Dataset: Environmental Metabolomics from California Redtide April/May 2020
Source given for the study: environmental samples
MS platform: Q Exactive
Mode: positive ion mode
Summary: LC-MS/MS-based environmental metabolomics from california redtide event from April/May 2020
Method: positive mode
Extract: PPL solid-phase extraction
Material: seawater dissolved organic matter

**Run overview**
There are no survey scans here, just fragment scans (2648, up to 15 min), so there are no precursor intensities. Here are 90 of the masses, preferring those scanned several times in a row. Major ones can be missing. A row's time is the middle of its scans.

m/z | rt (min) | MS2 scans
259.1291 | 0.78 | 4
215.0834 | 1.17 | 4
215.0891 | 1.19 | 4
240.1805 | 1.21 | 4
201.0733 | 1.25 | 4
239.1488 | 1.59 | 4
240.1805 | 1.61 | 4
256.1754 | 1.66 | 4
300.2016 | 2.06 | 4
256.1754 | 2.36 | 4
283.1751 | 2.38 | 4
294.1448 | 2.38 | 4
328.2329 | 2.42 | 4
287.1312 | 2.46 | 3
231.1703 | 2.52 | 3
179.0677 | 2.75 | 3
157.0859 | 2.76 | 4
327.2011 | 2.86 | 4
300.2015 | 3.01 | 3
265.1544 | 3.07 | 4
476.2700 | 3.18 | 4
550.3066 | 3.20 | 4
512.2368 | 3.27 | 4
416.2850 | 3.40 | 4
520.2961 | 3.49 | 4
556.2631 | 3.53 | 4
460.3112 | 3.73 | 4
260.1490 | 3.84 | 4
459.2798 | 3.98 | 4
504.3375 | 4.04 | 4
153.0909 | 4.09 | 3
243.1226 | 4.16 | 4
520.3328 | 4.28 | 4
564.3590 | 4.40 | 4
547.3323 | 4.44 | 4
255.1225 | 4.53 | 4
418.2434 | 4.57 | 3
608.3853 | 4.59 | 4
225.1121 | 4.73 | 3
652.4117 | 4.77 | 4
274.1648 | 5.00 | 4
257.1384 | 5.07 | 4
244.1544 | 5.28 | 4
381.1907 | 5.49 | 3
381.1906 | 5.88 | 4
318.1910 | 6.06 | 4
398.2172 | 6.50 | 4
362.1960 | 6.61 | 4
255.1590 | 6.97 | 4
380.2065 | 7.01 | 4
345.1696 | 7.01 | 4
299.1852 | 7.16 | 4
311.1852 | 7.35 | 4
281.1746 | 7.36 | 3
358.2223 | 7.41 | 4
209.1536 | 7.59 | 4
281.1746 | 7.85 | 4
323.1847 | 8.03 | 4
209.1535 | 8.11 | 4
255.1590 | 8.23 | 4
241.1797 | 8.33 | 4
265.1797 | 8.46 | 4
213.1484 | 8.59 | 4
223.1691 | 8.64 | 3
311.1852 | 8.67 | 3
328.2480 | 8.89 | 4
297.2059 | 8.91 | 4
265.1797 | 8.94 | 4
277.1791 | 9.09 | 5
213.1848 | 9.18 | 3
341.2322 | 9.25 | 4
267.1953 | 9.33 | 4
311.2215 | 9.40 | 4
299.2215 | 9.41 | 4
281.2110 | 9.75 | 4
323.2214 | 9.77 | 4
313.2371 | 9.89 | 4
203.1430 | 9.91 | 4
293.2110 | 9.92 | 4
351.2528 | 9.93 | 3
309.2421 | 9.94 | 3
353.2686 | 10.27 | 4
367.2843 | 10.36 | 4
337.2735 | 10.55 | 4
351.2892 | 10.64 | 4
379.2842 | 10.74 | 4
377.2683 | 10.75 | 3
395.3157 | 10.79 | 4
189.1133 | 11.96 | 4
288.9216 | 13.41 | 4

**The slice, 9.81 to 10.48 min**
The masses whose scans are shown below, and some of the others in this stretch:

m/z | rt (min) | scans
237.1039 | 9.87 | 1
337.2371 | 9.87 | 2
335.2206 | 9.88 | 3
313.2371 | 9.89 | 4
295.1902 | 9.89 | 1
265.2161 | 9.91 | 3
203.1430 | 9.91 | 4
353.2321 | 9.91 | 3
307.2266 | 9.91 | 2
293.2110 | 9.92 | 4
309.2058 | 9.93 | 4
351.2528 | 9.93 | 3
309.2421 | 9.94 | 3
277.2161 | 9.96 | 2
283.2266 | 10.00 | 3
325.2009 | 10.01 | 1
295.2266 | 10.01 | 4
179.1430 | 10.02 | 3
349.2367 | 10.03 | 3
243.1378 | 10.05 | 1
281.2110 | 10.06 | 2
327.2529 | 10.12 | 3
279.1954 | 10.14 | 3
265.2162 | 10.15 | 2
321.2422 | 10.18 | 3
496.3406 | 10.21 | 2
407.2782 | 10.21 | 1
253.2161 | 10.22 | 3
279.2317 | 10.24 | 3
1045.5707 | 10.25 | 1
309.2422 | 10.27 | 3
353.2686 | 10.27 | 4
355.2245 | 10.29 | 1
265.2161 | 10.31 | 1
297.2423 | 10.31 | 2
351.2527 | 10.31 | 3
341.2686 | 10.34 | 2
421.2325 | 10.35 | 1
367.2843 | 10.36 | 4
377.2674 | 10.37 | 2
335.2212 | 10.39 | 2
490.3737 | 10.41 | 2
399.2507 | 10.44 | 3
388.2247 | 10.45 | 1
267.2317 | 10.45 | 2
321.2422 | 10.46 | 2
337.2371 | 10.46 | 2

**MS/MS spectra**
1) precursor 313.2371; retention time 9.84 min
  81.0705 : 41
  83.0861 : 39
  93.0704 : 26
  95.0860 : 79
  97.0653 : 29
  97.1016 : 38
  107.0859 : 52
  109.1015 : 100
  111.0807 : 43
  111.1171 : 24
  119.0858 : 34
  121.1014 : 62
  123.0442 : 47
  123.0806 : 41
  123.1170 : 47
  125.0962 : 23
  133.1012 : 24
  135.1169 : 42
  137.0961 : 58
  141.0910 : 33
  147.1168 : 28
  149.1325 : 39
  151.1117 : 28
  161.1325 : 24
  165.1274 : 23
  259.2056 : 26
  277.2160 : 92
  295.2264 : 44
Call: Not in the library, but it fragments like FA 18:2 offset by +31.9898 = +O2. Likely C18H32O4, observed as [M+H]+. Reads as two more oxygens. The formula is firmer than the structure.
Peaks: 81.0705 C6H9+ | 83.0861 C6H11+ | 93.0704 C7H9+ | 95.0860 C7H11+ | 97.0653 C6H9O+ | 97.1016 C7H13+ | 107.0859 C8H11+ | 109.1015 C8H13+ | 111.0807 C7H11O+ | 111.1171 C8H15+ | 119.0858 C9H11+ | 123.0442 C7H7O2+ | 123.1170 C9H15+ | 125.0962 C8H13O+ | 141.0910 C8H13O2+ | 147.1168 C11H15+ | 149.1325 C11H17+ | 151.1117 C10H15O+ | 161.1325 C12H17+ | 165.1274 C11H17O+ | 277.2160 C18H29O2+ (loss of 2 H2O)

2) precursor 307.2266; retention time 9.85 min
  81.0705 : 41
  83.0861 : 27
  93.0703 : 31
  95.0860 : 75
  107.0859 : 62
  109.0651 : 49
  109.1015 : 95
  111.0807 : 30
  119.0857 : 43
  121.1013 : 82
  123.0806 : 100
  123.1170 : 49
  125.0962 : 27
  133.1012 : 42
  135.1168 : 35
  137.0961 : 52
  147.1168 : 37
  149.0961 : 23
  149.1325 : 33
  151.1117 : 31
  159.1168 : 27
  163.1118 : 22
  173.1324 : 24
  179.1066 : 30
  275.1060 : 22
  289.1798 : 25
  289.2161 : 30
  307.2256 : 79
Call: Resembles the [M+H-H2O]+ spectrum of FA 18:3;O2 (m/z 293.2111); the precursor differs by +CH2. Ion formula C19H31O3+. Reads as one more CH2 (methylated form or homolog). The formula is firmer than the structure.
Peaks: 81.0705 C6H9+ | 83.0861 C6H11+ | 93.0703 C7H9+ | 95.0860 C7H11+ | 107.0859 C8H11+ | 109.0651 C7H9O+ | 109.1015 C8H13+ | 111.0807 C7H11O+ | 119.0857 C9H11+ | 123.1170 C9H15+ | 125.0962 C8H13O+ | 147.1168 C11H15+ | 149.1325 C11H17+ | 151.1117 C10H15O+ | 159.1168 C12H15+ | 163.1118 C11H15O+ | 173.1324 C13H17+ | 289.2161 C19H29O2+ (loss of H2O) | 307.2256 precursor

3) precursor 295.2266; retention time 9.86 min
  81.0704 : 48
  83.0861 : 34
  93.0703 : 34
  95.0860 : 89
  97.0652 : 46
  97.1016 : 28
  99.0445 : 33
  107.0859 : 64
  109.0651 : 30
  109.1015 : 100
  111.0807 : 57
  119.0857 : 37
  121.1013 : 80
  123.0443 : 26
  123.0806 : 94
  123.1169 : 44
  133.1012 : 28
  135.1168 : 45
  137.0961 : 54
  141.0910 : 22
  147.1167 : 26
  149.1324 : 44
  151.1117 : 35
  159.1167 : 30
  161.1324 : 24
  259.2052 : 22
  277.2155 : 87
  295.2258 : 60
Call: [M+H]+ of C18H30O3. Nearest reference: FA 18:3;O; the fit is partial. Class: fatty acid.
Peaks: 81.0704 C6H9+ | 83.0861 C6H11+ | 93.0703 C7H9+ | 95.0860 C7H11+ | 97.0652 C6H9O+ | 97.1016 C7H13+ | 107.0859 C8H11+ | 109.1015 C8H13+ | 111.0807 C7H11O+ | 119.0857 C9H11+ | 123.1169 C9H15+ | 141.0910 C8H13O2+ | 147.1167 C11H15+ | 149.1324 C11H17+ | 151.1117 C10H15O+ | 159.1167 C12H15+ | 161.1324 C12H17+ | 295.2258 precursor

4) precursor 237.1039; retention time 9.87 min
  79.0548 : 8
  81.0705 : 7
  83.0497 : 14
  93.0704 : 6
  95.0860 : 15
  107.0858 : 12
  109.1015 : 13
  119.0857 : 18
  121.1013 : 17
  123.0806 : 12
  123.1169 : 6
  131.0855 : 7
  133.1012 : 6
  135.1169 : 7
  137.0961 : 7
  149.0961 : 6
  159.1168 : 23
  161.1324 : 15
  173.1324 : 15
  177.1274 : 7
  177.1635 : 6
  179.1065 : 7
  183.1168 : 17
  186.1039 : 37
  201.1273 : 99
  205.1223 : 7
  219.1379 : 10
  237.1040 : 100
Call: Best ion formula, uncertain: C14H18ClO+.
Peaks: 79.0548 C6H7+ | 81.0705 C6H9+ | 83.0497 C5H7O+ | 93.0704 C7H9+ | 95.0860 C7H11+ | 107.0858 C8H11+ | 109.1015 C8H13+ | 119.0857 C9H11+ | 123.1169 C9H15+ | 131.0855 C10H11+ | 159.1168 C12H15+ (loss of C2H3ClO) | 161.1324 C12H17+ (loss of C2HClO) | 173.1324 C13H17+ (loss of CHClO) | 177.1274 C12H17O+ (loss of C2HCl) | 183.1168 C14H15+ | 201.1273 C14H17O+ (loss of HCl) | 237.1040 precursor

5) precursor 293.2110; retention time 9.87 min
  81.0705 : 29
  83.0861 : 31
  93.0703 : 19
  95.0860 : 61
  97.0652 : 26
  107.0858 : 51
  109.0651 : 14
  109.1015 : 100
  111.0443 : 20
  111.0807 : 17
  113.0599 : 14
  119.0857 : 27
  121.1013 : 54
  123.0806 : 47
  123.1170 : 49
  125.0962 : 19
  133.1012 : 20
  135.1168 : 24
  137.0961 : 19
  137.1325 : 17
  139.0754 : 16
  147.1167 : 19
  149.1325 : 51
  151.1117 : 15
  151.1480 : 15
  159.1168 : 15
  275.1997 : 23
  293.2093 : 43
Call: Composition C18H29O3+; not identified further.
Peaks: 81.0705 C6H9+ | 83.0861 C6H11+ | 93.0703 C7H9+ | 95.0860 C7H11+ | 97.0652 C6H9O+ | 107.0858 C8H11+ | 109.0651 C7H9O+ | 109.1015 C8H13+ | 111.0443 C6H7O2+ | 111.0807 C7H11O+ | 113.0599 C6H9O2+ | 119.0857 C9H11+ | 123.1170 C9H15+ | 125.0962 C8H13O+ | 137.1325 C10H17+ | 139.0754 C8H11O2+ | 147.1167 C11H15+ | 149.1325 C11H17+ | 151.1117 C10H15O+ | 151.1480 C11H19+ | 159.1168 C12H15+ | 293.2093 precursor

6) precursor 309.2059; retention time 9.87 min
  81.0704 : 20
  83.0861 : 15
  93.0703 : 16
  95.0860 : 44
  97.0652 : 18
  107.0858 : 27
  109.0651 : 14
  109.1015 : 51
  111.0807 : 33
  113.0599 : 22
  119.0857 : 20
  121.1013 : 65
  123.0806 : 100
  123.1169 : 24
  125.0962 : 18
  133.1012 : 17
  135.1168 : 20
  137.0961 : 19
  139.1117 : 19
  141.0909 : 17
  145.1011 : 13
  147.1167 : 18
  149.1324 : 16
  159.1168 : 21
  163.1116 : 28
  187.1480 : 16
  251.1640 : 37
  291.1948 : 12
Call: Composition C18H29O4+; not identified further.
Peaks: 81.0704 C6H9+ | 83.0861 C6H11+ | 93.0703 C7H9+ | 95.0860 C7H11+ | 97.0652 C6H9O+ | 107.0858 C8H11+ | 109.0651 C7H9O+ | 109.1015 C8H13+ | 111.0807 C7H11O+ | 113.0599 C6H9O2+ | 119.0857 C9H11+ | 123.1169 C9H15+ | 125.0962 C8H13O+ | 139.1117 C9H15O+ | 141.0909 C8H13O2+ | 145.1011 C11H13+ | 147.1167 C11H15+ | 149.1324 C11H17+ | 159.1168 C12H15+ | 163.1116 C11H15O+ | 187.1480 C14H19+ | 251.1640 C15H23O3+ (loss of C3H6O)

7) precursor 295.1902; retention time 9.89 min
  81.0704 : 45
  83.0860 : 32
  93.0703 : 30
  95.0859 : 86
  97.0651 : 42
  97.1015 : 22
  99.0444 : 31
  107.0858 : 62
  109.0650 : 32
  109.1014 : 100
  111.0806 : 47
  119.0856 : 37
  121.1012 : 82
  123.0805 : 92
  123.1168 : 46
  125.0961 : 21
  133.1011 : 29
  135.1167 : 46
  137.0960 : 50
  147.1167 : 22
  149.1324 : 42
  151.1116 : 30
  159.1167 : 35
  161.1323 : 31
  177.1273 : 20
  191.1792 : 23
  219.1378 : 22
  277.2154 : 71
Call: Composition C17H27O4+; not identified further.
Peaks: 81.0704 C6H9+ | 83.0860 C6H11+ | 93.0703 C7H9+ | 95.0859 C7H11+ | 97.0651 C6H9O+ | 97.1015 C7H13+ | 99.0444 C5H7O2+ | 107.0858 C8H11+ | 109.0650 C7H9O+ | 109.1014 C8H13+ | 111.0806 C7H11O+ | 119.0856 C9H11+ | 123.1168 C9H15+ | 125.0961 C8H13O+ | 147.1167 C11H15+ | 149.1324 C11H17+ | 151.1116 C10H15O+ | 159.1167 C12H15+ | 161.1323 C12H17+ | 177.1273 C12H17O+ | 191.1792 C14H23+ | 219.1378 C14H19O2+ (loss of C3H8O2)

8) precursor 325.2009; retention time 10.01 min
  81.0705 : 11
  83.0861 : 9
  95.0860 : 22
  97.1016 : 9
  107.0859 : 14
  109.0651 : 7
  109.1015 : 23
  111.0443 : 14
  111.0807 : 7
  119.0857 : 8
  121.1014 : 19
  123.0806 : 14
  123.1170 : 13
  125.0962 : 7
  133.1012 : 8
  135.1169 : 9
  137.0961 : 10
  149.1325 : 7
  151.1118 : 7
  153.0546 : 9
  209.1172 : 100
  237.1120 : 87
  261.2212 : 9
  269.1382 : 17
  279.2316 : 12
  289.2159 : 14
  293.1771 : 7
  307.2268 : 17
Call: Ion C18H29O5+, likely [M+H]+ of C18H28O5; structure open.
Peaks: 81.0705 C6H9+ | 83.0861 C6H11+ | 95.0860 C7H11+ | 97.1016 C7H13+ | 107.0859 C8H11+ | 109.0651 C7H9O+ | 109.1015 C8H13+ | 111.0443 C6H7O2+ | 111.0807 C7H11O+ | 119.0857 C9H11+ | 123.1170 C9H15+ | 125.0962 C8H13O+ | 149.1325 C11H17+ | 151.1118 C10H15O+ | 153.0546 C8H9O3+ | 209.1172 C12H17O3+ | 237.1120 C13H17O4+ (loss of C5H12O) | 269.1382 C14H21O5+ (loss of C4H8)

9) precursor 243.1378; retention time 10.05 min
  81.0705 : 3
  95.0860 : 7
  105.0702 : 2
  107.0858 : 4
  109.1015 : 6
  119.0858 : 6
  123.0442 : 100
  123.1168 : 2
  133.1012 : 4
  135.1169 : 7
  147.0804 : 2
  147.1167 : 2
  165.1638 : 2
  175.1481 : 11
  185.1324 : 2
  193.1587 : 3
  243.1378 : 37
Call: Ion C16H19O2+, likely [M+H]+ of C16H18O2; structure open.
Peaks: 95.0860 C7H11+ | 109.1015 C8H13+ | 119.0858 C9H11+ | 123.0442 C7H7O2+ | 243.1378 precursor

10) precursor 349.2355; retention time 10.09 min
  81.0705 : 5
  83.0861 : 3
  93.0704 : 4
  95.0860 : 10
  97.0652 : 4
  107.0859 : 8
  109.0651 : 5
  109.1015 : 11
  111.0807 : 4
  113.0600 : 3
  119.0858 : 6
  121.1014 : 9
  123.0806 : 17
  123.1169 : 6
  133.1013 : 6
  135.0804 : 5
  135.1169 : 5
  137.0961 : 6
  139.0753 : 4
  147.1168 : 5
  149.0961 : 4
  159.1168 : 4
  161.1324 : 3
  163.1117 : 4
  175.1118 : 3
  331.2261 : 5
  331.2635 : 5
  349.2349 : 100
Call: Best ion formula, uncertain: C19H34NaO4+. This ion alone may not settle the call.
Peaks: 81.0705 C6H9+ | 83.0861 C6H11+ | 93.0704 C7H9+ | 95.0860 C7H11+ | 97.0652 C6H9O+ | 107.0859 C8H11+ | 109.0651 C7H9O+ | 109.1015 C8H13+ | 111.0807 C7H11O+ | 113.0600 C6H9O2+ | 119.0858 C9H11+ | 123.1169 C9H15+ | 139.0753 C8H11O2+ | 147.1168 C11H15+ | 159.1168 C12H15+ | 161.1324 C12H17+ | 163.1117 C11H15O+ | 175.1118 C12H15O+ | 331.2261 C19H32NaO3+ (loss of H2O) | 349.2349 precursor

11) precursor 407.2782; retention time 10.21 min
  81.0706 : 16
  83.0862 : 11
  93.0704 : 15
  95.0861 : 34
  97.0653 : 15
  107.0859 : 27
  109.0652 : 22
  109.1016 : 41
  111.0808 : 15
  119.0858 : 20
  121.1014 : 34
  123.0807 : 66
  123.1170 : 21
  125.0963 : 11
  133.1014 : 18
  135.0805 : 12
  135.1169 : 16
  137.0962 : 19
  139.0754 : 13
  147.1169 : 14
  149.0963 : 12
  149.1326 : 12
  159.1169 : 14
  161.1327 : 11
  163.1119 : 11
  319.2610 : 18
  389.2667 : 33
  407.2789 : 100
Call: Ion C22H40NaO5+, likely [M+Na]+ of C22H40O5; structure open. This ion alone may not settle the call.
Peaks: 81.0706 C6H9+ | 83.0862 C6H11+ | 93.0704 C7H9+ | 95.0861 C7H11+ | 97.0653 C6H9O+ | 107.0859 C8H11+ | 109.0652 C7H9O+ | 109.1016 C8H13+ | 111.0808 C7H11O+ | 119.0858 C9H11+ | 123.1170 C9H15+ | 125.0963 C8H13O+ | 139.0754 C8H11O2+ | 147.1169 C11H15+ | 149.1326 C11H17+ | 159.1169 C12H15+ | 161.1327 C12H17+ | 163.1119 C11H15O+ | 319.2610 C19H36NaO2+ (loss of C3H4O3) | 389.2667 C22H38NaO4+ (loss of H2O) | 407.2789 precursor

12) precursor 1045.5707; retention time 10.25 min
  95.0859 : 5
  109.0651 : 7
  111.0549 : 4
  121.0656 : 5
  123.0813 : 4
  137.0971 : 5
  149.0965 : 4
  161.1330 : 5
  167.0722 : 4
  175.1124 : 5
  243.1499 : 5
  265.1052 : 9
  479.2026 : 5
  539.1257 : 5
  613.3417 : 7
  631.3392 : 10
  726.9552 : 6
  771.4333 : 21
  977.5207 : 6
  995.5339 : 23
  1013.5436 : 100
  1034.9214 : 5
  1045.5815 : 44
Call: Best ion formula, uncertain: C54H86NaO18+.

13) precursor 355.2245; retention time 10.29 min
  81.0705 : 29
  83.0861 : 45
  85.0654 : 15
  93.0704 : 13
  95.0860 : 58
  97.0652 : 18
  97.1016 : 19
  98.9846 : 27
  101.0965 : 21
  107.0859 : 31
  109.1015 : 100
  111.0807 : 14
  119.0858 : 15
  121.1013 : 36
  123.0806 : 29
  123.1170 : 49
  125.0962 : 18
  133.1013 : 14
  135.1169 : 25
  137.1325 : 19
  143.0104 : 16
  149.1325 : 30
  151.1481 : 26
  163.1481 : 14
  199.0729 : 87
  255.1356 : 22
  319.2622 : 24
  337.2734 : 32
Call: Ion C16H36O6P+, likely [M+H]+ of C16H35O6P; structure open.
Candidates for C16H35O6P [M+H]+, with the chance of each: CCCCOCCOP(=O)(OCCCC)OCCOCCCC (in silico) 0.21 | something else 0.79
Peaks: 81.0705 C6H9+ | 83.0861 C6H11+ | 85.0654 C5H9O+ | 93.0704 C7H9+ | 95.0860 C7H11+ | 97.0652 C6H9O+ | 97.1016 C7H13+ | 98.9846 H4O4P+ | 101.0965 C6H13O+ | 107.0859 C8H11+ | 109.1015 C8H13+ | 111.0807 C7H11O+ | 119.0858 C9H11+ | 123.1170 C9H15+ | 125.0962 C8H13O+ | 137.1325 C10H17+ | 143.0104 C2H8O5P+ | 149.1325 C11H17+ | 151.1481 C11H19+ | 163.1481 C12H19+ | 199.0729 C6H16O5P+ | 255.1356 C10H24O5P+

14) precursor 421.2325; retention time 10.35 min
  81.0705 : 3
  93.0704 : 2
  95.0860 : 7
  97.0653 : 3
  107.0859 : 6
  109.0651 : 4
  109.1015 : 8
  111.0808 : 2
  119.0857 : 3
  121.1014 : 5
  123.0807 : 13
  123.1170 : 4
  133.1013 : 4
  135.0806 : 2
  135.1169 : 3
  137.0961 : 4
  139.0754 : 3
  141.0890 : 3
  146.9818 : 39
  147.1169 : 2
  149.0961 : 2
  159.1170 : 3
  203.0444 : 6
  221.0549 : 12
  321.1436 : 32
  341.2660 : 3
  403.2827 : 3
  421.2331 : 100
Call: Likely Tri(butoxyethyl)phosphate, CCCCOCCOP(=O)(OCCOCCCC)OCCOCCCC (C18H39O7P, [M+Na]+). Class: Organic phosphoric acids and derivatives.
Candidates for C18H39O7P [M+Na]+, with the chance of each: Tri(butoxyethyl)phosphate, CCCCOCCOP(=O)(OCCOCCCC)OCCOCCCC 0.77 | tris(6-hydroxyhexyl) phosphate, O=P(OCCCCCCO)(OCCCCCCO)OCCCCCCO 0.07 | tris[2-(2-methylpropoxy)ethyl] phosphate, CC(C)COCCOP(=O)(OCCOCC(C)C)OCCOCC(C)C 0.04 | something else 0.12
Peaks: 81.0705 C6H9+ | 93.0704 C7H9+ | 95.0860 C7H11+ | 97.0653 C6H9O+ | 107.0859 C8H11+ | 109.0651 C7H9O+ | 109.1015 C8H13+ | 111.0808 C7H11O+ | 119.0857 C9H11+ | 123.1170 C9H15+ | 139.0754 C8H11O2+ | 141.0890 C6H14NaO2+ | 146.9818 C2H5NaO4P+ | 147.1169 C11H15+ | 159.1170 C12H15+ | 203.0444 C6H13NaO4P+ | 221.0549 C6H15NaO5P+ | 321.1436 C12H27NaO6P+ | 421.2331 precursor

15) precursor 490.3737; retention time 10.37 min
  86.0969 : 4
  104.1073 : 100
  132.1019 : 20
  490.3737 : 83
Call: [M+H]+ of C26H51NO7; probably LDGCC 16:0, CCCCCCCCCCCCCCCC(=O)OCC(O)COC(OCC[N+](C)(C)C)C(=O)[O-] or a near isomer.
Peaks: 104.1073 C5H14NO+ | 132.1019 C6H14NO2+ | 490.3737 precursor

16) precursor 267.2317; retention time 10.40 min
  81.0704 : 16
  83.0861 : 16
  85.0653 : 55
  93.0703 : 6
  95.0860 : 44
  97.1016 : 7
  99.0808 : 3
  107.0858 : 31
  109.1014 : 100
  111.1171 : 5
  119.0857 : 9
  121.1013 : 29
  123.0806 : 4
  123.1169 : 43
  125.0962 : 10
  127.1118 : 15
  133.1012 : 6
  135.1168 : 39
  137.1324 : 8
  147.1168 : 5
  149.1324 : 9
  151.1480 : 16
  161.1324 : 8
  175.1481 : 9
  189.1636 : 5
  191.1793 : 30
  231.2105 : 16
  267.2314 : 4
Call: Ion C17H31O2+, likely [M+H]+ of C17H30O2; structure open.
Peaks: 81.0704 C6H9+ | 83.0861 C6H11+ | 85.0653 C5H9O+ | 93.0703 C7H9+ | 95.0860 C7H11+ | 97.1016 C7H13+ | 107.0858 C8H11+ | 109.1014 C8H13+ | 111.1171 C8H15+ | 119.0857 C9H11+ | 123.1169 C9H15+ | 125.0962 C8H13O+ | 127.1118 C8H15O+ | 137.1324 C10H17+ | 149.1324 C11H17+ | 151.1480 C11H19+ | 189.1636 C14H21+ | 191.1793 C14H23+ (loss of C3H8O2) | 231.2105 C17H27+ (loss of 2 H2O) | 267.2314 precursor

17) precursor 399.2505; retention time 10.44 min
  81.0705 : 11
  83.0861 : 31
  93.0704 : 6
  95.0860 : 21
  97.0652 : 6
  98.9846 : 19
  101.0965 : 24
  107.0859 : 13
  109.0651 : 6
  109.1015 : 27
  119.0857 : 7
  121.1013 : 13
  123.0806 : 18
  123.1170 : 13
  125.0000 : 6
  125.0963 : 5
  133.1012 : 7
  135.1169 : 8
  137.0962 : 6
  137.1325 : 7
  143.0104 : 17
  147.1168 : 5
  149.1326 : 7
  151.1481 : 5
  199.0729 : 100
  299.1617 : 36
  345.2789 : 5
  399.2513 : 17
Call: Likely Tri(butoxyethyl)phosphate, CCCCOCCOP(=O)(OCCOCCCC)OCCOCCCC (C18H39O7P, [M+H]+). Class: Organic phosphoric acids and derivatives.
Candidates for C18H39O7P [M+H]+, with the chance of each: Tri(butoxyethyl)phosphate, CCCCOCCOP(=O)(OCCOCCCC)OCCOCCCC 0.77 | tris[2-(2-methylpropoxy)ethyl] phosphate, CC(C)COCCOP(=O)(OCCOCC(C)C)OCCOCC(C)C 0.03 | tris(6-hydroxyhexyl) phosphate, O=P(OCCCCCCO)(OCCCCCCO)OCCCCCCO 0.03 | something else 0.17
Peaks: 81.0705 C6H9+ | 83.0861 C6H11+ | 93.0704 C7H9+ | 95.0860 C7H11+ | 97.0652 C6H9O+ | 98.9846 H4O4P+ | 101.0965 C6H13O+ from *CCOCCCC | 107.0859 C8H11+ | 109.0651 C7H9O+ | 109.1015 C8H13+ | 119.0857 C9H11+ | 123.1170 C9H15+ | 125.0000 C2H6O4P+ | 125.0963 C8H13O+ | 137.1325 C10H17+ | 143.0104 C2H8O5P+ | 147.1168 C11H15+ | 149.1326 C11H17+ | 151.1481 C11H19+ | 199.0729 C6H16O5P+ | 299.1617 C12H28O6P+ from *OP(=O)(OCCOCCCC)OCCOCCCC | 399.2513 precursor

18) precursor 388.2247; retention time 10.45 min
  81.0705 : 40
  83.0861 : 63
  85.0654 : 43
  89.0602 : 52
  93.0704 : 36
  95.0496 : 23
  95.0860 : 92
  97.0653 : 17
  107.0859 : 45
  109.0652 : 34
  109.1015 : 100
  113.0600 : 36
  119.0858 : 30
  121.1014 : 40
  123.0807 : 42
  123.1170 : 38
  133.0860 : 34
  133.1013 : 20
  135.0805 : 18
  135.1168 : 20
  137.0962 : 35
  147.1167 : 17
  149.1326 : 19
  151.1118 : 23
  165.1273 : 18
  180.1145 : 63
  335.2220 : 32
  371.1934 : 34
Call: Candidate ion formulas, none certain: C19H35NO5P+, score 0.15. By mass alone: 165.1273 C11H17O+, 151.1118 C10H15O+, 149.1326 C11H17+, 147.1167 C11H15+, 123.1170 C9H15+, 119.0858 C9H11+, 113.0600 C6H9O2+, 109.1015 C8H13+, 109.0652 C7H9O+, 107.0859 C8H11+, 97.0653 C6H9O+, 95.0860 C7H11+, 95.0496 C6H7O+, 93.0704 C7H9+, 89.0602 C4H9O2+, 85.0654 C5H9O+, 83.0861 C6H11+, 81.0705 C6H9+.

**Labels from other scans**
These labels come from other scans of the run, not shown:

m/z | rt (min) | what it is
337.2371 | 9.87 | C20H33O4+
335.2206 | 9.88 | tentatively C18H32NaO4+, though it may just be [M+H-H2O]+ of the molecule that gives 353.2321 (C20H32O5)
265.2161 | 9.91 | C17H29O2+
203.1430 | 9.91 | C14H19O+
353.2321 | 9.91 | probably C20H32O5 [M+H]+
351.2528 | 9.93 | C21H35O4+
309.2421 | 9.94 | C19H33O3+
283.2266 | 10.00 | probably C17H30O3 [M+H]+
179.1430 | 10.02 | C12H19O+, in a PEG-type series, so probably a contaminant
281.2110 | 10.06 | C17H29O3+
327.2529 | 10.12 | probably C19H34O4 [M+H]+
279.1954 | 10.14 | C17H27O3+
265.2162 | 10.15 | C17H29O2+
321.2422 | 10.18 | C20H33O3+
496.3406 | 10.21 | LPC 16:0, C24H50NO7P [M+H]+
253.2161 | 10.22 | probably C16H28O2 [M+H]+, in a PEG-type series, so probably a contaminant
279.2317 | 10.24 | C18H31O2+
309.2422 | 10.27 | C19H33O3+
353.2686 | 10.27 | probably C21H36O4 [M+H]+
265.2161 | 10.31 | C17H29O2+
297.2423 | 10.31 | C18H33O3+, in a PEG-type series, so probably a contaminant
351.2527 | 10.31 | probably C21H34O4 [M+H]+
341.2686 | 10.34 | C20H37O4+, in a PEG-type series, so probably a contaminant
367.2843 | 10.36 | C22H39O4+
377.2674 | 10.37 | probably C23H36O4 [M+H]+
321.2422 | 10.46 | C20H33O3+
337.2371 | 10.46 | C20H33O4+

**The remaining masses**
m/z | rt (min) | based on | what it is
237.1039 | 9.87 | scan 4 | tentatively C14H18ClO+
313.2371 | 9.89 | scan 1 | probably C18H32O4 [M+H]+
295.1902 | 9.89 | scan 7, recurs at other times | C17H27O4+ (perhaps background, or a peak's tail)
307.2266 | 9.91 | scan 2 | C19H31O3+
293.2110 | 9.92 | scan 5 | C18H29O3+
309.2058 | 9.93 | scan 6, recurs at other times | C18H29O4+ (perhaps background, or a peak's tail)
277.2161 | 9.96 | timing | probably [M+H-2H2O]+ of the molecule that gives 313.2371 (C18H32O4)
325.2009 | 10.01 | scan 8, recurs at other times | probably C18H28O5 [M+H]+ (perhaps background, or a peak's tail)
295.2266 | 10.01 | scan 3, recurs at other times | tentatively FA 18:3;O or an isomer, C18H30O3 [M+H]+ (perhaps background, or a peak's tail)
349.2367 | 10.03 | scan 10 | tentatively C19H34NaO4+
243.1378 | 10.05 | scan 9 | probably C16H18O2 [M+H]+
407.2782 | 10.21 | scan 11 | probably C22H40O5 [M+Na]+
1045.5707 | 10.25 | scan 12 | tentatively C54H86NaO18+
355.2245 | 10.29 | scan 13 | probably C16H35O6P [M+H]+
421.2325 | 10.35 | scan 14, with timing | likely Tri(butoxyethyl)phosphate, C18H39O7P [M+Na]+, usually a lab contaminant, though it may just be [M+2Na-H]+ of the molecule that gives 377.2674 (C23H36O4)
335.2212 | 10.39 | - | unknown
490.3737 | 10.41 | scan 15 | likely LDGCC 16:0 or an isomer, C26H51NO7 [M+H]+
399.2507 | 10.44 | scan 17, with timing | likely Tri(butoxyethyl)phosphate, C18H39O7P [M+H]+, usually a lab contaminant, though it may just be [M+Na]+ of the molecule that gives 377.2674 (C23H36O4)
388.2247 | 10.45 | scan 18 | unknown
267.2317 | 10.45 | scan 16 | probably C17H30O2 [M+H]+

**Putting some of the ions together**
- At 9.89 min, 2 masses probably come from one molecule, C18H32O4: 313.2371 [M+H]+ and 277.2161 [M+H-2H2O]+.